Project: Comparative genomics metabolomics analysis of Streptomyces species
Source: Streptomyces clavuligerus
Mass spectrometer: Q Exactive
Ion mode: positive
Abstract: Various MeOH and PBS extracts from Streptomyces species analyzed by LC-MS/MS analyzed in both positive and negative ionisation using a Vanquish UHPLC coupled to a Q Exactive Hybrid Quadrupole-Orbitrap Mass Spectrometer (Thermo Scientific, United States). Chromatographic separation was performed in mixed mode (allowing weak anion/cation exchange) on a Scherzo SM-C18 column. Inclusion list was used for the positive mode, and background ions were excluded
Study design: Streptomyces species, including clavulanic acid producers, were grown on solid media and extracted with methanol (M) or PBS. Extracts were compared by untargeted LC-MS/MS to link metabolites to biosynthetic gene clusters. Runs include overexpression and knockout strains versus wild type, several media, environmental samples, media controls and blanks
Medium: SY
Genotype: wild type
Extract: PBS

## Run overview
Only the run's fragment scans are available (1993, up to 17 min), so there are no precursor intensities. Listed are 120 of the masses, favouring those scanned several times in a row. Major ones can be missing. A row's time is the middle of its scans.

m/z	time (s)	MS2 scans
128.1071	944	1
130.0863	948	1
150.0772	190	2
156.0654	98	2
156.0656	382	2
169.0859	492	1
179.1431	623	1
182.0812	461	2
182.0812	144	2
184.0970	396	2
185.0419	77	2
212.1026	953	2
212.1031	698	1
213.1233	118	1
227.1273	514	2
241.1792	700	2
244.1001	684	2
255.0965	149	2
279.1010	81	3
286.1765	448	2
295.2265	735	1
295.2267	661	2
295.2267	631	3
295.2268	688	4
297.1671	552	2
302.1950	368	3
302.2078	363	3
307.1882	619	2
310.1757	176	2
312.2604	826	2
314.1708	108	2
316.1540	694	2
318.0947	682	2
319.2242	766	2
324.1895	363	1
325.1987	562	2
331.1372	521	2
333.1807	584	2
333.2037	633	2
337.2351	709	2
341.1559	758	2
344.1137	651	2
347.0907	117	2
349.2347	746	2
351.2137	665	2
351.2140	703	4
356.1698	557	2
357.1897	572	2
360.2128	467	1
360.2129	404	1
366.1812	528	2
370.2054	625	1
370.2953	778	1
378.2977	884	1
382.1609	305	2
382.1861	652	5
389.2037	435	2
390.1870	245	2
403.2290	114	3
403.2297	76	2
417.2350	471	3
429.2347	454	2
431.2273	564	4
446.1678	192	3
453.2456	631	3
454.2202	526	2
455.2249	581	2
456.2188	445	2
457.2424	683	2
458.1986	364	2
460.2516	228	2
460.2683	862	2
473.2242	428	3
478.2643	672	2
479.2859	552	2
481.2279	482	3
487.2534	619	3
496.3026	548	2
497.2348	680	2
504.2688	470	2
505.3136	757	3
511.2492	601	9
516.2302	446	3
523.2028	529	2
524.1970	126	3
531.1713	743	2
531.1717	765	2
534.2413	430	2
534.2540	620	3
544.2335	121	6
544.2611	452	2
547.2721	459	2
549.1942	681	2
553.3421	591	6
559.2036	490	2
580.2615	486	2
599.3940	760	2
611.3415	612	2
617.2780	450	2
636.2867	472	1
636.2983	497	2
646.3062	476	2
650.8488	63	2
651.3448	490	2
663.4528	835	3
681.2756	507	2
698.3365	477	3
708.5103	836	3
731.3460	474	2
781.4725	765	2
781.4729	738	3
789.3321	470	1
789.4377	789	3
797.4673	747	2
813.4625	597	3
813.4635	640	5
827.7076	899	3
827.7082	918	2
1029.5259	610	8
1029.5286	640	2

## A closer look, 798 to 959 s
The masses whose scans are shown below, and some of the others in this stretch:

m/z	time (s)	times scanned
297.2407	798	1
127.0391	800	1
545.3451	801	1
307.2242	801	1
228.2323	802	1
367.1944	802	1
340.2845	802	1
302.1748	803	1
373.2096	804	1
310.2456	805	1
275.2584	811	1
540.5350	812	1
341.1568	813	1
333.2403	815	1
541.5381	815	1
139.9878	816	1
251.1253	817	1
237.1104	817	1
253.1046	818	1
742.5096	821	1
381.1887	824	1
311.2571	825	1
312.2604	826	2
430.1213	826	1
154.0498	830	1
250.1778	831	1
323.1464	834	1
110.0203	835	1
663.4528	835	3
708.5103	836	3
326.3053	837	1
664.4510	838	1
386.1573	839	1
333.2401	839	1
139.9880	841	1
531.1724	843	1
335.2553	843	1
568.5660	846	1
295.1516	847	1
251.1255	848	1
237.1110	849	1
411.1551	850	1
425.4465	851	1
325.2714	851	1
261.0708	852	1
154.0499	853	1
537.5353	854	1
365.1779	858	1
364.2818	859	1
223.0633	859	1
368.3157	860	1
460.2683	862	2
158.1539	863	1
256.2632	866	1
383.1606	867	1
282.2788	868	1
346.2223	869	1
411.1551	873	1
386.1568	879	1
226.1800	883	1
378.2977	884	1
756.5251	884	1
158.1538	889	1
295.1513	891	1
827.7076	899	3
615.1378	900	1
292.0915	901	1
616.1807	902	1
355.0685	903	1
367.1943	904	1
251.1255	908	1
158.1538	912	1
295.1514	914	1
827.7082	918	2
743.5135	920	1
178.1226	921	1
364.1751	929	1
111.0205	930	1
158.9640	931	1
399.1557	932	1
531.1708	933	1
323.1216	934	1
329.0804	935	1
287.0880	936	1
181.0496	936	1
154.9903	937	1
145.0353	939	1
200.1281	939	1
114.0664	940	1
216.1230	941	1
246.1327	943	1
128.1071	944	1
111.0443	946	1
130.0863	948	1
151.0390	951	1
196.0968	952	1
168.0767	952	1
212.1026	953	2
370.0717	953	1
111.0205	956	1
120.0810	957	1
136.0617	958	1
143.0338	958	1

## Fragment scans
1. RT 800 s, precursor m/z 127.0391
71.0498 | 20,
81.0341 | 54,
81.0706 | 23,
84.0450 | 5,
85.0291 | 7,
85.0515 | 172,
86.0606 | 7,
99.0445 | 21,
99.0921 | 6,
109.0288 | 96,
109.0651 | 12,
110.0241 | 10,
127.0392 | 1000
Composition C6H7O3+; not identified further.

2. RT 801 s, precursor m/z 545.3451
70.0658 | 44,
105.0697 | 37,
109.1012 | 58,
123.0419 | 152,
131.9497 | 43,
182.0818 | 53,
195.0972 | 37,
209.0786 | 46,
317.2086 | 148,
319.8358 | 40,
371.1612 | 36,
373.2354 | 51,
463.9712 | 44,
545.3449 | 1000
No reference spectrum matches. No confident formula. By mass alone: 109.1012 C8H13+, 105.0697 C8H9+.

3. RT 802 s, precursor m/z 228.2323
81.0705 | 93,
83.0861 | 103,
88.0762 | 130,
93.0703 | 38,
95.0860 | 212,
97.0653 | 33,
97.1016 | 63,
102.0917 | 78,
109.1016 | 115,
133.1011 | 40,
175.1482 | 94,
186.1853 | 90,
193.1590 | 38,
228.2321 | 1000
[M+H]+ of C14H29NO; a weak lead is Tetradecanamide, CCCCCCCCCCCCCC(N)=O or something close to it. (p = 0.67).
Assigned peaks: 81.0705 C6H9+; 83.0861 C6H11+; 88.0762 C4H10NO+; 93.0703 C7H9+; 95.0860 C7H11+; 97.0653 C6H9O+; 97.1016 C7H13+; 102.0917 C5H12NO+; 109.1016 C8H13+; 186.1853 C11H24NO+ loss of C3H6; 228.2321 C14H30NO+ (precursor)

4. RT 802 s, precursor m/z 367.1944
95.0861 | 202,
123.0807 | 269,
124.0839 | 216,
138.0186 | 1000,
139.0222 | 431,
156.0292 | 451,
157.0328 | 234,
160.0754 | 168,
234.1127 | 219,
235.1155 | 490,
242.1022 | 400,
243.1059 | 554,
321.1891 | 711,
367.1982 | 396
Best ion formula, uncertain: C19H28NO6+. The selected precursor is its M+1 isotope peak. (p = 0.70)

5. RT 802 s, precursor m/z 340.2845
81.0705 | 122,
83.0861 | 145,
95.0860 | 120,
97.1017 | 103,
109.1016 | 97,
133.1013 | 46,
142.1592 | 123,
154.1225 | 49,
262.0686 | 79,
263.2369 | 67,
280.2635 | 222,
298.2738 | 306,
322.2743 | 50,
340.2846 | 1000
Composition C20H38NO3+; not identified further. (p = 1.00).
Assigned peaks: 81.0705 C6H9+; 83.0861 C6H11+; 95.0860 C7H11+; 97.1017 C7H13+; 109.1016 C8H13+; 133.1013 C10H13+; 142.1592 C9H20N+; 154.1225 C9H16NO+; 263.2369 C18H31O+ loss of C2H7NO2; 280.2635 C18H34NO+ loss of C2H4O2; 298.2738 C18H36NO2+ loss of C2H2O; 322.2743 C20H36NO2+ loss of H2O; 340.2846 C20H38NO3+ (precursor)

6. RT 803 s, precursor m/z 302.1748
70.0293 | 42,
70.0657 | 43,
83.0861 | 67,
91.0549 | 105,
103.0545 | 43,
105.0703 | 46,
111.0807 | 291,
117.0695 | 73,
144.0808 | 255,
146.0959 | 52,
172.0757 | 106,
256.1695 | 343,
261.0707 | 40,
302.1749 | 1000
Ion C18H24NO3+, likely [M+H]+ of C18H23NO3; structure open. (p = 0.84).
Assigned peaks: 70.0293 C3H4NO+; 70.0657 C4H8N+; 83.0861 C6H11+; 91.0549 C7H7+; 103.0545 C8H7+; 105.0703 C8H9+; 111.0807 C7H11O+; 117.0695 C9H9+; 144.0808 C10H10N+; 146.0959 C10H12N+; 172.0757 C11H10NO+; 256.1695 C17H22NO+ loss of CH2O2; 302.1749 C18H24NO3+ (precursor)

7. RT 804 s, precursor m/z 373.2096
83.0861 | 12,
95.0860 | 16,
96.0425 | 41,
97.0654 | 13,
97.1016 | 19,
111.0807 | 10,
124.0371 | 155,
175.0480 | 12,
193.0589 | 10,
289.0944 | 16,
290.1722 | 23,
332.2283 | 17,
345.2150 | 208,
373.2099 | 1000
Best ion formula, uncertain: C19H30N2NaO4+. (p = 0.51).
Assigned peaks: 83.0861 C6H11+; 95.0860 C7H11+; 96.0425 C3H7NNaO+; 97.0654 C6H9O+; 97.1016 C7H13+; 111.0807 C7H11O+; 124.0371 C4H7NNaO2+; 175.0480 C7H8N2NaO2+; 193.0589 C7H10N2NaO3+; 345.2150 C18H30N2NaO3+ loss of CO; 373.2099 C19H30N2NaO4+ (precursor)

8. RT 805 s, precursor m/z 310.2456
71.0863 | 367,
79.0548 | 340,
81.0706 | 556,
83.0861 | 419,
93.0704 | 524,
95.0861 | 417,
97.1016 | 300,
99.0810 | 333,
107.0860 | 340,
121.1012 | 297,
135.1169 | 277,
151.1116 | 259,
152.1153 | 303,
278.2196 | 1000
Composition C19H33O3+; not identified further. The selected precursor is its M+1 isotope peak. (p = 0.95)

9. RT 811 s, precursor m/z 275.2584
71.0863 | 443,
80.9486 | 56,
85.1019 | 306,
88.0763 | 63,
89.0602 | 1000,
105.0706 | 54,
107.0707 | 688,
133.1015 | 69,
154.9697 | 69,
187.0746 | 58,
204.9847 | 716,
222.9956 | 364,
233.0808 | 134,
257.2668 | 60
[M+H]+ of C16H34O3; a weak lead is 2-(2-dodecoxyethoxy)ethanol, CCCCCCCCCCCCOCCOCCO or something close to it. (p = 0.56).
Assigned peaks: 71.0863 C5H11+; 85.1019 C6H13+; 107.0707 C4H11O3+

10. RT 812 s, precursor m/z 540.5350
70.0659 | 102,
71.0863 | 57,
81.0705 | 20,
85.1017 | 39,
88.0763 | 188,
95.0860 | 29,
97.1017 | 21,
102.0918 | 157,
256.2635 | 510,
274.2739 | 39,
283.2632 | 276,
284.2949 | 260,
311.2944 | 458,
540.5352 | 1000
Composition C34H70NO3+; not identified further. (p = 0.99).
Assigned peaks: 70.0659 C4H8N+; 71.0863 C5H11+; 85.1017 C6H13+; 88.0763 C4H10NO+; 95.0860 C7H11+; 97.1017 C7H13+; 102.0918 C5H12NO+; 256.2635 C16H34NO+; 274.2739 C16H36NO2+; 283.2632 C18H35O2+; 284.2949 C18H38NO+; 311.2944 C20H39O2+; 540.5352 C34H70NO3+ (precursor)

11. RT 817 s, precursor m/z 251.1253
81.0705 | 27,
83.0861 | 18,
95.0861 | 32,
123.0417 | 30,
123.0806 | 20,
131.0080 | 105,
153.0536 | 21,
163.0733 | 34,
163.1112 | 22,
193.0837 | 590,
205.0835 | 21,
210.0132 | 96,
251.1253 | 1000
Composition C12H20NaO4+; not identified further. (p = 0.96).
Assigned peaks: 81.0705 C6H9+; 95.0861 C7H11+; 123.0417 C5H8NaO2+; 163.0733 C8H12NaO2+ loss of C4H8O2; 193.0837 C9H14NaO3+ loss of C3H6O; 251.1253 C12H20NaO4+ (precursor)

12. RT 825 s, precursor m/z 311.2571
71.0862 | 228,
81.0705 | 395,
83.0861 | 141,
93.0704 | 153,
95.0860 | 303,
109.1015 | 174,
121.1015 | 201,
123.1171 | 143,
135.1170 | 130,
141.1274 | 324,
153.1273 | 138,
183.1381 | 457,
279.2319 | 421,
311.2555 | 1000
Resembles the [M+H-H2O]+ spectrum of 8-hydroxy-8-(3-octyloxiran-2-yl)octanoic acid (CCCCCCCCC1OC1C(O)CCCCCCC(=O)O, m/z 297.2424); the precursor differs by +CH2. That gives C19H35O3+. Treat the relationship as a lead only.
Assigned peaks: 71.0862 C5H11+; 81.0705 C6H9+; 83.0861 C6H11+; 93.0704 C7H9+; 95.0860 C7H11+; 109.1015 C8H13+; 121.1015 C9H13+; 123.1171 C9H15+; 135.1170 C10H15+; 141.1274 C9H17O+; 183.1381 C11H19O2+; 279.2319 C18H31O2+ loss of CH4O; 311.2555 C19H35O3+ (precursor)

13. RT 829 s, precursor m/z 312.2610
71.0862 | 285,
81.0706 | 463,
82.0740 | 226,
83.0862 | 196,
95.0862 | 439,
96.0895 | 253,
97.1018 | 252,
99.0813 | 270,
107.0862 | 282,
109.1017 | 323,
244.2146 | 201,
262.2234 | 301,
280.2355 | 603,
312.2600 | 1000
Best ion formula, uncertain: C19H35O3+. The selected precursor is its M+1 isotope peak. (p = 0.90)

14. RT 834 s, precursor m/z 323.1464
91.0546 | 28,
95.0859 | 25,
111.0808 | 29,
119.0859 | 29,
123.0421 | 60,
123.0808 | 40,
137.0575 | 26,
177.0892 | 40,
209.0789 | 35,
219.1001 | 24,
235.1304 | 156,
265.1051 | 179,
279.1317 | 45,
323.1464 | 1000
Ion C15H24NaO6+, likely [M+Na]+ of C15H24O6; structure open. (p = 0.94).
Assigned peaks: 91.0546 C7H7+; 95.0859 C7H11+; 111.0808 C7H11O+; 119.0859 C9H11+; 123.0421 C5H8NaO2+; 123.0808 C8H11O+; 137.0575 C6H10NaO2+; 177.0892 C9H14NaO2+; 209.0789 C9H14NaO4+; 219.1001 C11H16NaO3+; 235.1304 C12H20NaO3+ loss of C3H4O3; 265.1051 C12H18NaO5+ loss of C3H6O; 323.1464 C15H24NaO6+ (precursor)

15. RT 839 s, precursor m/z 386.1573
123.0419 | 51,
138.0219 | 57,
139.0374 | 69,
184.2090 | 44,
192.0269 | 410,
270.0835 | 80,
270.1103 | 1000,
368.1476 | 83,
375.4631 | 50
Ion C19H25NNaO6+, likely [M+Na]+ of C19H25NO6; structure open. This ion alone may not settle the call. (p = 0.89).
Assigned peaks: 123.0419 C5H8NaO2+; 139.0374 C5H8NaO3+; 192.0269 C7H7NNaO4+; 270.1103 C14H17NNaO3+; 368.1476 C19H23NNaO5+ loss of H2O

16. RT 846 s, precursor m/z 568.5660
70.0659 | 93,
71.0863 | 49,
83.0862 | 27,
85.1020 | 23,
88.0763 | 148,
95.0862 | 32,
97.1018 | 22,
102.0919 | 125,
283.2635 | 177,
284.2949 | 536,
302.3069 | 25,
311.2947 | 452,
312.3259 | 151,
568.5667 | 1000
Composition C36H74NO3+; not identified further. (p = 0.99). Likely class: Fatty Acyls.
Assigned peaks: 71.0863 C5H11+; 83.0862 C6H11+; 85.1020 C6H13+; 95.0862 C7H11+; 97.1018 C7H13+; 283.2635 C18H35O2+; 284.2949 C18H38NO+; 302.3069 C18H40NO2+; 311.2947 C20H39O2+; 312.3259 C20H42NO+; 568.5667 C36H74NO3+ (precursor)

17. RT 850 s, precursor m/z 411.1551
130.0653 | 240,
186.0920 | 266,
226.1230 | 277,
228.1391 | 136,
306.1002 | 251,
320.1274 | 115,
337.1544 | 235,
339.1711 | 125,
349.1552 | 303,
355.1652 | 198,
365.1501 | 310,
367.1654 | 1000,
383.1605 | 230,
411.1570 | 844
Ion C22H23N2O6+, likely [M+H]+ of C22H22N2O6; structure open. (p = 0.77).
Structure candidates for C22H22N2O6 [M+H]+, most likely first: 38 carboxylic acid, CCc1c2c(nc3ccc(O)cc13)-c1cc(C(O)(CC)C(=O)O)c(CO)c(=O)n1C2 22%; something else 78%
Assigned peaks: 130.0653 C9H8N+; 186.0920 C12H12NO+; 226.1230 C15H16NO+; 228.1391 C15H18NO+; 306.1002 C18H14N2O3+•; 337.1544 C20H21N2O3+ loss of C2H2O3; 339.1711 C20H23N2O3+ loss of C2O3; 349.1552 C21H21N2O3+ loss of CH2O3; 355.1652 C20H23N2O4+ loss of C2O2; 365.1501 C21H21N2O4+ loss of CH2O2; 367.1654 C21H23N2O4+ loss of CO2; 383.1605 C21H23N2O5+ loss of CO; 411.1570 C22H23N2O6+ (precursor)

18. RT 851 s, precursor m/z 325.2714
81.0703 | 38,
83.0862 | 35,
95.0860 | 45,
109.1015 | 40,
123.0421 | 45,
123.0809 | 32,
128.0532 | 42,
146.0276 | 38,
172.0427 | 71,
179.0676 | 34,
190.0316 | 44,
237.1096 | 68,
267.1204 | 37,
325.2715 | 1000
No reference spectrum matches. No confident formula. By mass alone: 123.0809 C8H11O+, 109.1015 C8H13+, 95.0860 C7H11+, 83.0862 C6H11+, 81.0703 C6H9+.

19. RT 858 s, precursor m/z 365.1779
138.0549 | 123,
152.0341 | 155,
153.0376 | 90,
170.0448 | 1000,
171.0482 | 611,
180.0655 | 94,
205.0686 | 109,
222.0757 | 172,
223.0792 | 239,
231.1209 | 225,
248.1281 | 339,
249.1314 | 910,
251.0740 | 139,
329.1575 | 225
Best ion formula, uncertain: C19H26NO6+. The selected precursor is its M+1 isotope peak.

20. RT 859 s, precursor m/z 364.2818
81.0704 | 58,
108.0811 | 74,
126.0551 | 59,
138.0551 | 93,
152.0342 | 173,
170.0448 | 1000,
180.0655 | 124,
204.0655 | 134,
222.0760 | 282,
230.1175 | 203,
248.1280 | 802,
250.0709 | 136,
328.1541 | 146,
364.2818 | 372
Composition C20H39NNaO3+; not identified further. This ion alone may not settle the call. Some main peaks are unassigned, so the spectrum may be mixed.

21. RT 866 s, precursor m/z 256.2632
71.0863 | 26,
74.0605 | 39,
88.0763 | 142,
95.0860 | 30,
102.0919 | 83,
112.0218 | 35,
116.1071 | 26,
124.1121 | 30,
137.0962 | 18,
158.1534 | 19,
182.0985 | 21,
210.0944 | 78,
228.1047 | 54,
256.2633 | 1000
[M+H]+ of C16H33NO; a weak lead is Palmitamide, CCCCCCCCCCCCCCCC(N)=O or something close to it. (p = 0.60).
Structure candidates for C16H33NO [M+H]+, most likely first: Palmitamide, CCCCCCCCCCCCCCCC(N)=O 29%; something else 71%
Assigned peaks: 71.0863 C5H11+; 74.0605 C3H8NO+; 88.0763 C4H10NO+; 95.0860 C7H11+; 102.0919 C5H12NO+; 116.1071 C6H14NO+; 124.1121 C8H14N+; 158.1534 C9H20NO+ loss of C7H14; 256.2633 C16H34NO+ (precursor)

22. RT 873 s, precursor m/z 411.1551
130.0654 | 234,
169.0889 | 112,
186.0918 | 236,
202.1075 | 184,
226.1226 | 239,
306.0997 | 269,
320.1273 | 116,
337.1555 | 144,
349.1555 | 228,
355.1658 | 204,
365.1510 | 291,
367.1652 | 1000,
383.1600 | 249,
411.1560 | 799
Ion C22H23N2O6+, likely [M+H]+ of C22H22N2O6; structure open. (p = 0.77).
Structure candidates for C22H22N2O6 [M+H]+, most likely first: 38 carboxylic acid, CCc1c2c(nc3ccc(O)cc13)-c1cc(C(O)(CC)C(=O)O)c(CO)c(=O)n1C2 22%; something else 78%
Assigned peaks: 130.0654 C9H8N+; 169.0889 C12H11N+•; 186.0918 C12H12NO+; 202.1075 C9H16NO4+; 226.1226 C15H16NO+; 306.0997 C18H14N2O3+•; 337.1555 C20H21N2O3+ loss of C2H2O3; 349.1555 C21H21N2O3+ loss of CH2O3; 355.1658 C20H23N2O4+ loss of C2O2; 365.1510 C21H21N2O4+ loss of CH2O2; 367.1652 C21H23N2O4+ loss of CO2; 383.1600 C21H23N2O5+ loss of CO; 411.1560 C22H23N2O6+ (precursor)

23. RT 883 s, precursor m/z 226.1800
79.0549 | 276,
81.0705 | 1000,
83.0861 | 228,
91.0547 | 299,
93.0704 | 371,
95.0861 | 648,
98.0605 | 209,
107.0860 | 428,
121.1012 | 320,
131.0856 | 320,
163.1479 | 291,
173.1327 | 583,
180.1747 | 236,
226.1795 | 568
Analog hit: Brassylic acid | O=C(O)CCCCCCCCCCCC(=O)O | [M+H-H2O]+ | delta -0.9840 | +HN -O. Ion formula C13H24NO2+. Reads as O replaced by NH (such as acid to amide). The link is tentative.
Assigned peaks: 79.0549 C6H7+; 81.0705 C6H9+; 83.0861 C6H11+; 91.0547 C7H7+; 93.0704 C7H9+; 95.0861 C7H11+; 107.0860 C8H11+; 121.1012 C9H13+; 131.0856 C10H11+; 163.1479 C12H19+ loss of CH5NO2; 173.1327 C13H17+ loss of 2 H2O + NH3; 180.1747 C12H22N+ loss of CH2O2; 226.1795 C13H24NO2+ (precursor)

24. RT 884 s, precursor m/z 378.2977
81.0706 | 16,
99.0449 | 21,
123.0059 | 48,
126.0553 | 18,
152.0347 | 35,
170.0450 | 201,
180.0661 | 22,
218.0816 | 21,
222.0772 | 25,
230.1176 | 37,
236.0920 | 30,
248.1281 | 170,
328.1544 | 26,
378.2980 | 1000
Composition C21H41NNaO3+; not identified further. This ion alone may not settle the call.

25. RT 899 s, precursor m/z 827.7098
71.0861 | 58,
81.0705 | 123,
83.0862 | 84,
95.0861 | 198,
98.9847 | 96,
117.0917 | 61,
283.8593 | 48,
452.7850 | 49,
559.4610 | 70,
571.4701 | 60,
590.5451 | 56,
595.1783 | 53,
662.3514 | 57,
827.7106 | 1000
Best ion formula, uncertain: C51H96NaO6+. This spectrum alone may not be enough to confirm it. (p = 0.77).
Assigned peaks: 71.0861 C5H11+; 81.0705 C6H9+; 83.0862 C6H11+; 95.0861 C7H11+; 117.0917 C6H13O2+; 571.4701 C35H64NaO4+; 827.7106 C51H96NaO6+ (precursor)

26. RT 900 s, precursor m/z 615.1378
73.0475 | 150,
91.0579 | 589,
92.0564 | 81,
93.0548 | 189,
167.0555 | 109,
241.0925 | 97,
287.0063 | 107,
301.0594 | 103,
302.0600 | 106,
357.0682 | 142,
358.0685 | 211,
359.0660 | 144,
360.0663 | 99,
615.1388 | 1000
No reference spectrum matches. No confident formula. By mass alone: 93.0548 C3H9O3+.

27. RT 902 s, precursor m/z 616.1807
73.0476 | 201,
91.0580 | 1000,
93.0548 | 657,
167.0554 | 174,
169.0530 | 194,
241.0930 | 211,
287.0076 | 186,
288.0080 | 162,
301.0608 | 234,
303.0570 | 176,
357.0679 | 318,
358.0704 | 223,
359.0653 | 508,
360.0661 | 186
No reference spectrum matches. No confident formula. By mass alone: 93.0548 C3H9O3+.

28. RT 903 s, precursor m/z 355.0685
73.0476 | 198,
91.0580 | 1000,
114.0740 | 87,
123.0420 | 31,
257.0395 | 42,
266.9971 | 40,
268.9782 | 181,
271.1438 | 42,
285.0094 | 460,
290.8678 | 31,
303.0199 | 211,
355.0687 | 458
Reads as siloxane background ion. (p = 0.95)

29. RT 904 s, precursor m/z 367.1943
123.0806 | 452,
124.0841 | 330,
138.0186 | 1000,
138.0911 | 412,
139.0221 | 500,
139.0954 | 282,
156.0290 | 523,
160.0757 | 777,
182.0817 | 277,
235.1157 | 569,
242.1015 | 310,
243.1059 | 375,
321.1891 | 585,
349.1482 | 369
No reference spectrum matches. No confident formula. Losses from the precursor: CH2O2 to 321.1891. By mass alone: 160.0757 C10H10NO+, 123.0806 C8H11O+.

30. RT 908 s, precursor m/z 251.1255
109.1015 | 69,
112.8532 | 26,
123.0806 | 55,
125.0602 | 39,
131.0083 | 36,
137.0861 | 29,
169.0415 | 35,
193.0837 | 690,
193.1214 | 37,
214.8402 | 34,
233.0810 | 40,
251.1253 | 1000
Composition C12H20NaO4+; not identified further. (p = 0.96).
Assigned peaks: 109.1015 C8H13+; 123.0806 C8H11O+; 125.0602 C7H9O2+; 193.0837 C9H14NaO3+ loss of C3H6O; 251.1253 C12H20NaO4+ (precursor)

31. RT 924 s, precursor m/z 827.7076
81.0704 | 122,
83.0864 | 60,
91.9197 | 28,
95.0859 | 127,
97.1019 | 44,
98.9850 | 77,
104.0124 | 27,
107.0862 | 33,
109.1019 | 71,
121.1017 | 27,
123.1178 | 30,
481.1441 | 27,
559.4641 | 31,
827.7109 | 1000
Best ion formula, uncertain: C51H96NaO6+. This spectrum alone may not be enough to confirm it. (p = 0.61).
Assigned peaks: 81.0704 C6H9+; 83.0864 C6H11+; 95.0859 C7H11+; 97.1019 C7H13+; 107.0862 C8H11+; 109.1019 C8H13+; 121.1017 C9H13+; 123.1178 C9H15+; 827.7109 C51H96NaO6+ (precursor)

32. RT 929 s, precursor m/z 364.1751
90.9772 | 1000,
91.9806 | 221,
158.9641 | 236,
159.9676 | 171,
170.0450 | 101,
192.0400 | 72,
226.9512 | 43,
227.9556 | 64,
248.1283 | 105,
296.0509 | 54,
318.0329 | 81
Composition C19H26NO6+; not identified further. A better scan would help confirm this. Some main peaks are unassigned, so the spectrum may be mixed.

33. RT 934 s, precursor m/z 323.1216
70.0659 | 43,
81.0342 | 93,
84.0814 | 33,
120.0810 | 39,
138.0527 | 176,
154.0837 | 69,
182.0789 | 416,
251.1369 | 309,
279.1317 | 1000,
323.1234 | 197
Ion C13H20N2NaO6+, likely [M+Na]+ of C13H20N2O6; structure open. This ion alone may not settle the call. (p = 0.83).
Assigned peaks: 70.0659 C4H8N+; 81.0342 C5H5O+; 138.0527 C5H9NNaO2+; 154.0837 C6H13NNaO2+; 182.0789 C7H13NNaO3+; 251.1369 C11H20N2NaO3+ loss of C2O3; 279.1317 C12H20N2NaO4+ loss of CO2; 323.1234 C13H20N2NaO6+ (precursor)

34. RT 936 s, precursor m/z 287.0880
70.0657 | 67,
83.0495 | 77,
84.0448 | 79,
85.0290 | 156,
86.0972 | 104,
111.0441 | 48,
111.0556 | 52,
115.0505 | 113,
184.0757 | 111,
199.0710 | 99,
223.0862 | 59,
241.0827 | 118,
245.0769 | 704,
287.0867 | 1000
Composition C11H15N2O7+; not identified further. (p = 0.99).
Assigned peaks: 70.0657 C4H8N+; 83.0495 C5H7O+; 84.0448 C4H6NO+; 85.0290 C4H5O2+; 86.0972 C5H12N+; 111.0441 C6H7O2+; 111.0556 C5H7N2O+; 115.0505 C4H7N2O2+; 199.0710 C8H11N2O4+ loss of C3H4O3; 241.0827 C10H13N2O5+ loss of CH2O2; 245.0769 C9H13N2O6+ loss of C2H2O; 287.0867 C11H15N2O7+ (precursor)

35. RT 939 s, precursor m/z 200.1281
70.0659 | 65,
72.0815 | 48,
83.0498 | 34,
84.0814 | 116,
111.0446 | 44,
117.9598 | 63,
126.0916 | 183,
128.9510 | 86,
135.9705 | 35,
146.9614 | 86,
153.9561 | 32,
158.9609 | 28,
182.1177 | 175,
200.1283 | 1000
Composition C10H18NO3+; not identified further. A better scan would help confirm this. (p = 0.97).
Structure candidates for C10H17NO3 [M+H]+, most likely first: Tussilagine, COC(=O)C1C2CCCN2CC1(C)O 28%; CC(=O)C1CCCN1C1CCOC1O 3%; something else 69%
Assigned peaks: 70.0659 C4H8N+; 72.0815 C4H10N+; 83.0498 C5H7O+; 84.0814 C5H10N+; 111.0446 C6H7O2+ loss of C4H11NO; 126.0916 C7H12NO+ loss of C3H6O2; 182.1177 C10H16NO2+ loss of H2O; 200.1283 C10H18NO3+ (precursor)

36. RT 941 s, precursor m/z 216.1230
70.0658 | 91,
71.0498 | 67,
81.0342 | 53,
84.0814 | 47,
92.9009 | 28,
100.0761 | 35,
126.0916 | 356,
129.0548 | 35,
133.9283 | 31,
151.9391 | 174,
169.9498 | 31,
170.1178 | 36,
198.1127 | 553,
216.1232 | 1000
Composition C10H18NO4+; not identified further. (p = 1.00).
Assigned peaks: 70.0658 C4H8N+; 71.0498 C4H7O+; 81.0342 C5H5O+; 84.0814 C5H10N+; 100.0761 C5H10NO+; 126.0916 C7H12NO+ loss of C3H6O3; 129.0548 C6H9O3+ loss of C4H9NO; 170.1178 C9H16NO2+ loss of CH2O2; 198.1127 C10H16NO3+ loss of H2O; 216.1232 C10H18NO4+ (precursor)

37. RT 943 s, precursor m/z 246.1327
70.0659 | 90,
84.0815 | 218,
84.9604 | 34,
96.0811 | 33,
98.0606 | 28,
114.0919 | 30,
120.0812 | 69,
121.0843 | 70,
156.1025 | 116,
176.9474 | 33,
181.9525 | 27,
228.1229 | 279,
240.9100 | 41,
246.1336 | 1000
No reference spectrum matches. No confident formula. Losses from the precursor: H2O to 228.1229, C5H8O4 to 114.0919. By mass alone: 156.1025 C8H14NO2+, 120.0812 C8H10N+, 114.0919 C6H12NO+, 98.0606 C5H8NO+, 96.0811 C6H10N+, 84.0815 C5H10N+.

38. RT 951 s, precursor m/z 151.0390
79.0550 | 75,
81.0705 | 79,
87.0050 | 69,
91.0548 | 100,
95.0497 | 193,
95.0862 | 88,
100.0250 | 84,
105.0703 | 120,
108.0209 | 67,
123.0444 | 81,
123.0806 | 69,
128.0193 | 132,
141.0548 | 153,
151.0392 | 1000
Composition C8H7O3+; not identified further.

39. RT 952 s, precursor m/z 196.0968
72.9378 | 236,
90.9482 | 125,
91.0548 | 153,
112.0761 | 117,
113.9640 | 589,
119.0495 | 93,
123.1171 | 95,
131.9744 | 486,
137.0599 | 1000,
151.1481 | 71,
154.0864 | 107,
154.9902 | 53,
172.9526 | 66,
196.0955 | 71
Tentatively N-Acetyldopamine, CC(=O)NCCc1ccc(O)c(O)c1 (C10H13NO3, [M+H]+).

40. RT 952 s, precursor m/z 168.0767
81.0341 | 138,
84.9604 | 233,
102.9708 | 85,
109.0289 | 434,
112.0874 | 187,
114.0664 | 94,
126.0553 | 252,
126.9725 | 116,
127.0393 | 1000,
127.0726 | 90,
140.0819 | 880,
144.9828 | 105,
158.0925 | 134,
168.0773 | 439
Composition C7H10N3O2+; not identified further. (p = 0.92).
Assigned peaks: 81.0341 C5H5O+ loss of C2H5N3O; 109.0289 C6H5O2+ loss of CH5N3; 112.0874 C5H10N3+ loss of C2O2; 114.0664 C4H8N3O+ loss of C3H2O; 126.0553 C6H8NO2+ loss of CH2N2; 140.0819 C6H10N3O+ loss of CO; 168.0773 C7H10N3O2+ (precursor)

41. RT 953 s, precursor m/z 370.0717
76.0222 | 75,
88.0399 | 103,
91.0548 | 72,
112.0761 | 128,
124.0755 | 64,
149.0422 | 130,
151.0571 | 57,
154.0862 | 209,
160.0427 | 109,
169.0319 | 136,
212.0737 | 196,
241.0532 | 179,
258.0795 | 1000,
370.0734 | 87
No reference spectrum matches. Formula candidates: C17H17NNaO5S+, score 0.21. By mass alone: 154.0862 C8H12NO2+, 124.0755 C7H10NO+, 112.0761 C6H10NO+, 91.0548 C7H7+, 88.0399 C3H6NO2+.

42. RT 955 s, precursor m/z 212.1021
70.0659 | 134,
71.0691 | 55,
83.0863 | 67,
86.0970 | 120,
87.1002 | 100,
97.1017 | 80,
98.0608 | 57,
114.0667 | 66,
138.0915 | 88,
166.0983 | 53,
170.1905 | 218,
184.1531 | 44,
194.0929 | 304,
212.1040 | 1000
Best ion formula, uncertain: C9H14N3O3+. (p = 0.81).
Assigned peaks: 70.0659 C4H8N+; 83.0863 C6H11+; 86.0970 C5H12N+; 97.1017 C7H13+; 98.0608 C5H8NO+; 114.0667 C4H8N3O+ loss of C5H6O2; 138.0915 C8H12NO+ loss of CH2N2O2; 166.0983 C8H12N3O+ loss of CH2O2; 194.0929 C9H12N3O2+ loss of H2O; 212.1040 C9H14N3O3+ (precursor)

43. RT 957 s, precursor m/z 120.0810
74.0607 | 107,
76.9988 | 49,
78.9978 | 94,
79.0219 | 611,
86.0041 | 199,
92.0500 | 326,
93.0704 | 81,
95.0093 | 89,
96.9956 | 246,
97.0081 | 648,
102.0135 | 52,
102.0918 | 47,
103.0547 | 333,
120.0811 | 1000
Best ion formula, uncertain: C8H10N+. This spectrum alone may not be enough to confirm it.

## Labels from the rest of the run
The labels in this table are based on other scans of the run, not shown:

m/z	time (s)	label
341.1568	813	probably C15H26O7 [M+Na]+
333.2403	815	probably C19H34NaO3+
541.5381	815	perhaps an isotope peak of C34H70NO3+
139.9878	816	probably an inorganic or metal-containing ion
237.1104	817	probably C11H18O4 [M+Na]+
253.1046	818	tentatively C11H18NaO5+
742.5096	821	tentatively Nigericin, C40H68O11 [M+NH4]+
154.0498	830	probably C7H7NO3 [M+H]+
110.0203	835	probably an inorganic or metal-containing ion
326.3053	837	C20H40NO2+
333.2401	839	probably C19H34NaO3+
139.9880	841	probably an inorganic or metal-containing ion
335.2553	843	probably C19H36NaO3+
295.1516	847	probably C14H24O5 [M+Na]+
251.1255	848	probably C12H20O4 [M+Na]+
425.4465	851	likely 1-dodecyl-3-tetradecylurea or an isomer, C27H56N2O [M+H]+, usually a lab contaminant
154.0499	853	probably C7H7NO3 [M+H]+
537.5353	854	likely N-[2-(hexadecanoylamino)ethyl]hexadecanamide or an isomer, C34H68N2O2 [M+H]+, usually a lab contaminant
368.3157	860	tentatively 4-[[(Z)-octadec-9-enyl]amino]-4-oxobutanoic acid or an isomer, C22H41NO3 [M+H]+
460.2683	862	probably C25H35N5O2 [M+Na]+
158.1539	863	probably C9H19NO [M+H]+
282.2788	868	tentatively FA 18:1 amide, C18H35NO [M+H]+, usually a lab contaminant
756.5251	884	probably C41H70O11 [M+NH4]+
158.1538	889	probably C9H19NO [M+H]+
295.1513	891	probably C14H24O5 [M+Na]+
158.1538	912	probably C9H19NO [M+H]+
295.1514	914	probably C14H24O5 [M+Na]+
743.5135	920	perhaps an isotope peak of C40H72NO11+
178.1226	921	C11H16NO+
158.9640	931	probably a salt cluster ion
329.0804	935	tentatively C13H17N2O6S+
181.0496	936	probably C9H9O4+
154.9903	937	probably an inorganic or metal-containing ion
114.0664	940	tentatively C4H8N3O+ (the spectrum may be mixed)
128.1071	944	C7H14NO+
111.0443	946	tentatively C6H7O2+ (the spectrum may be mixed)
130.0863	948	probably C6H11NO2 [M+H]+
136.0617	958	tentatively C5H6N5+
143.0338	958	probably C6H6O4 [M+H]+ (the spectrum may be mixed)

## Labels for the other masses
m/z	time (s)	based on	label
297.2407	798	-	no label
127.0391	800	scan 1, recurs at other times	probably C6H7O3+ (perhaps background, or a peak's tail)
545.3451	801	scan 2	no label
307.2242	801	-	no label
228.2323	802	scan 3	tentatively Tetradecanamide or an isomer, C14H29NO [M+H]+, usually a lab contaminant
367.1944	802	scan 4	perhaps an isotope peak of C19H28NO6+
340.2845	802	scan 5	C20H38NO3+
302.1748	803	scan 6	probably C18H23NO3 [M+H]+
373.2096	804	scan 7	tentatively C19H30N2NaO4+
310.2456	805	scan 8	perhaps an isotope peak of C19H33O3+
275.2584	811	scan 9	tentatively 2-(2-dodecoxyethoxy)ethanol or an isomer, C16H34O3 [M+H]+, usually a lab contaminant
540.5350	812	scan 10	C34H70NO3+
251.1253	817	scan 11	C12H20NaO4+
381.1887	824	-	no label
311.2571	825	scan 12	C19H35O3+
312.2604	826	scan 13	perhaps an isotope peak of C19H35O3+
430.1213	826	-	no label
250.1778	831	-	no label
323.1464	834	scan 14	probably C15H24O6 [M+Na]+
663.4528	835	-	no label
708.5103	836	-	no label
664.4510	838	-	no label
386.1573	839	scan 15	probably C19H25NO6 [M+Na]+
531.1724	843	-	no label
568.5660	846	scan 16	C36H74NO3+
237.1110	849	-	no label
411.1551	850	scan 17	probably C22H22N2O6 [M+H]+
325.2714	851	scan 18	no label
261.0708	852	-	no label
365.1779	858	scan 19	perhaps an isotope peak of C19H26NO6+
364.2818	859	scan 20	probably C20H39NNaO3+ (the spectrum may be mixed)
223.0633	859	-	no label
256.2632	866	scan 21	tentatively Palmitamide or an isomer, C16H33NO [M+H]+, usually a lab contaminant
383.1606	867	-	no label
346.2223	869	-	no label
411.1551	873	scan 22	probably C22H22N2O6 [M+H]+
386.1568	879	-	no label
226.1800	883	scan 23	C13H24NO2+
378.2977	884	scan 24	probably C21H41NNaO3+
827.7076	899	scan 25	tentatively C51H96NaO6+
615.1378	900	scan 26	no label
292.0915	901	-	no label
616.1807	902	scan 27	no label
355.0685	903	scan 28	probably a siloxane background ion
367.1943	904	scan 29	no label
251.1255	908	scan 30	C12H20NaO4+
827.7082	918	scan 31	tentatively C51H96NaO6+
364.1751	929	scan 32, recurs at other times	probably C19H26NO6+ (the spectrum may be mixed) (perhaps background, or a peak's tail)
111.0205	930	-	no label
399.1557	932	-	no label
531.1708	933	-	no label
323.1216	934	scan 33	probably C13H20N2O6 [M+Na]+
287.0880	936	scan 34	C11H15N2O7+
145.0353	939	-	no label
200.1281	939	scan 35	probably C10H18NO3+
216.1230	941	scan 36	C10H18NO4+
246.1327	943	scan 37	no label
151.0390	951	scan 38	probably C8H7O3+
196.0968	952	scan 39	tentatively N-Acetyldopamine, C10H13NO3 [M+H]+
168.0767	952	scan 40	C7H10N3O2+
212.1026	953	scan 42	tentatively C9H14N3O3+
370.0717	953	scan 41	no label
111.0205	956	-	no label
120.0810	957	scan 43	tentatively C8H10N+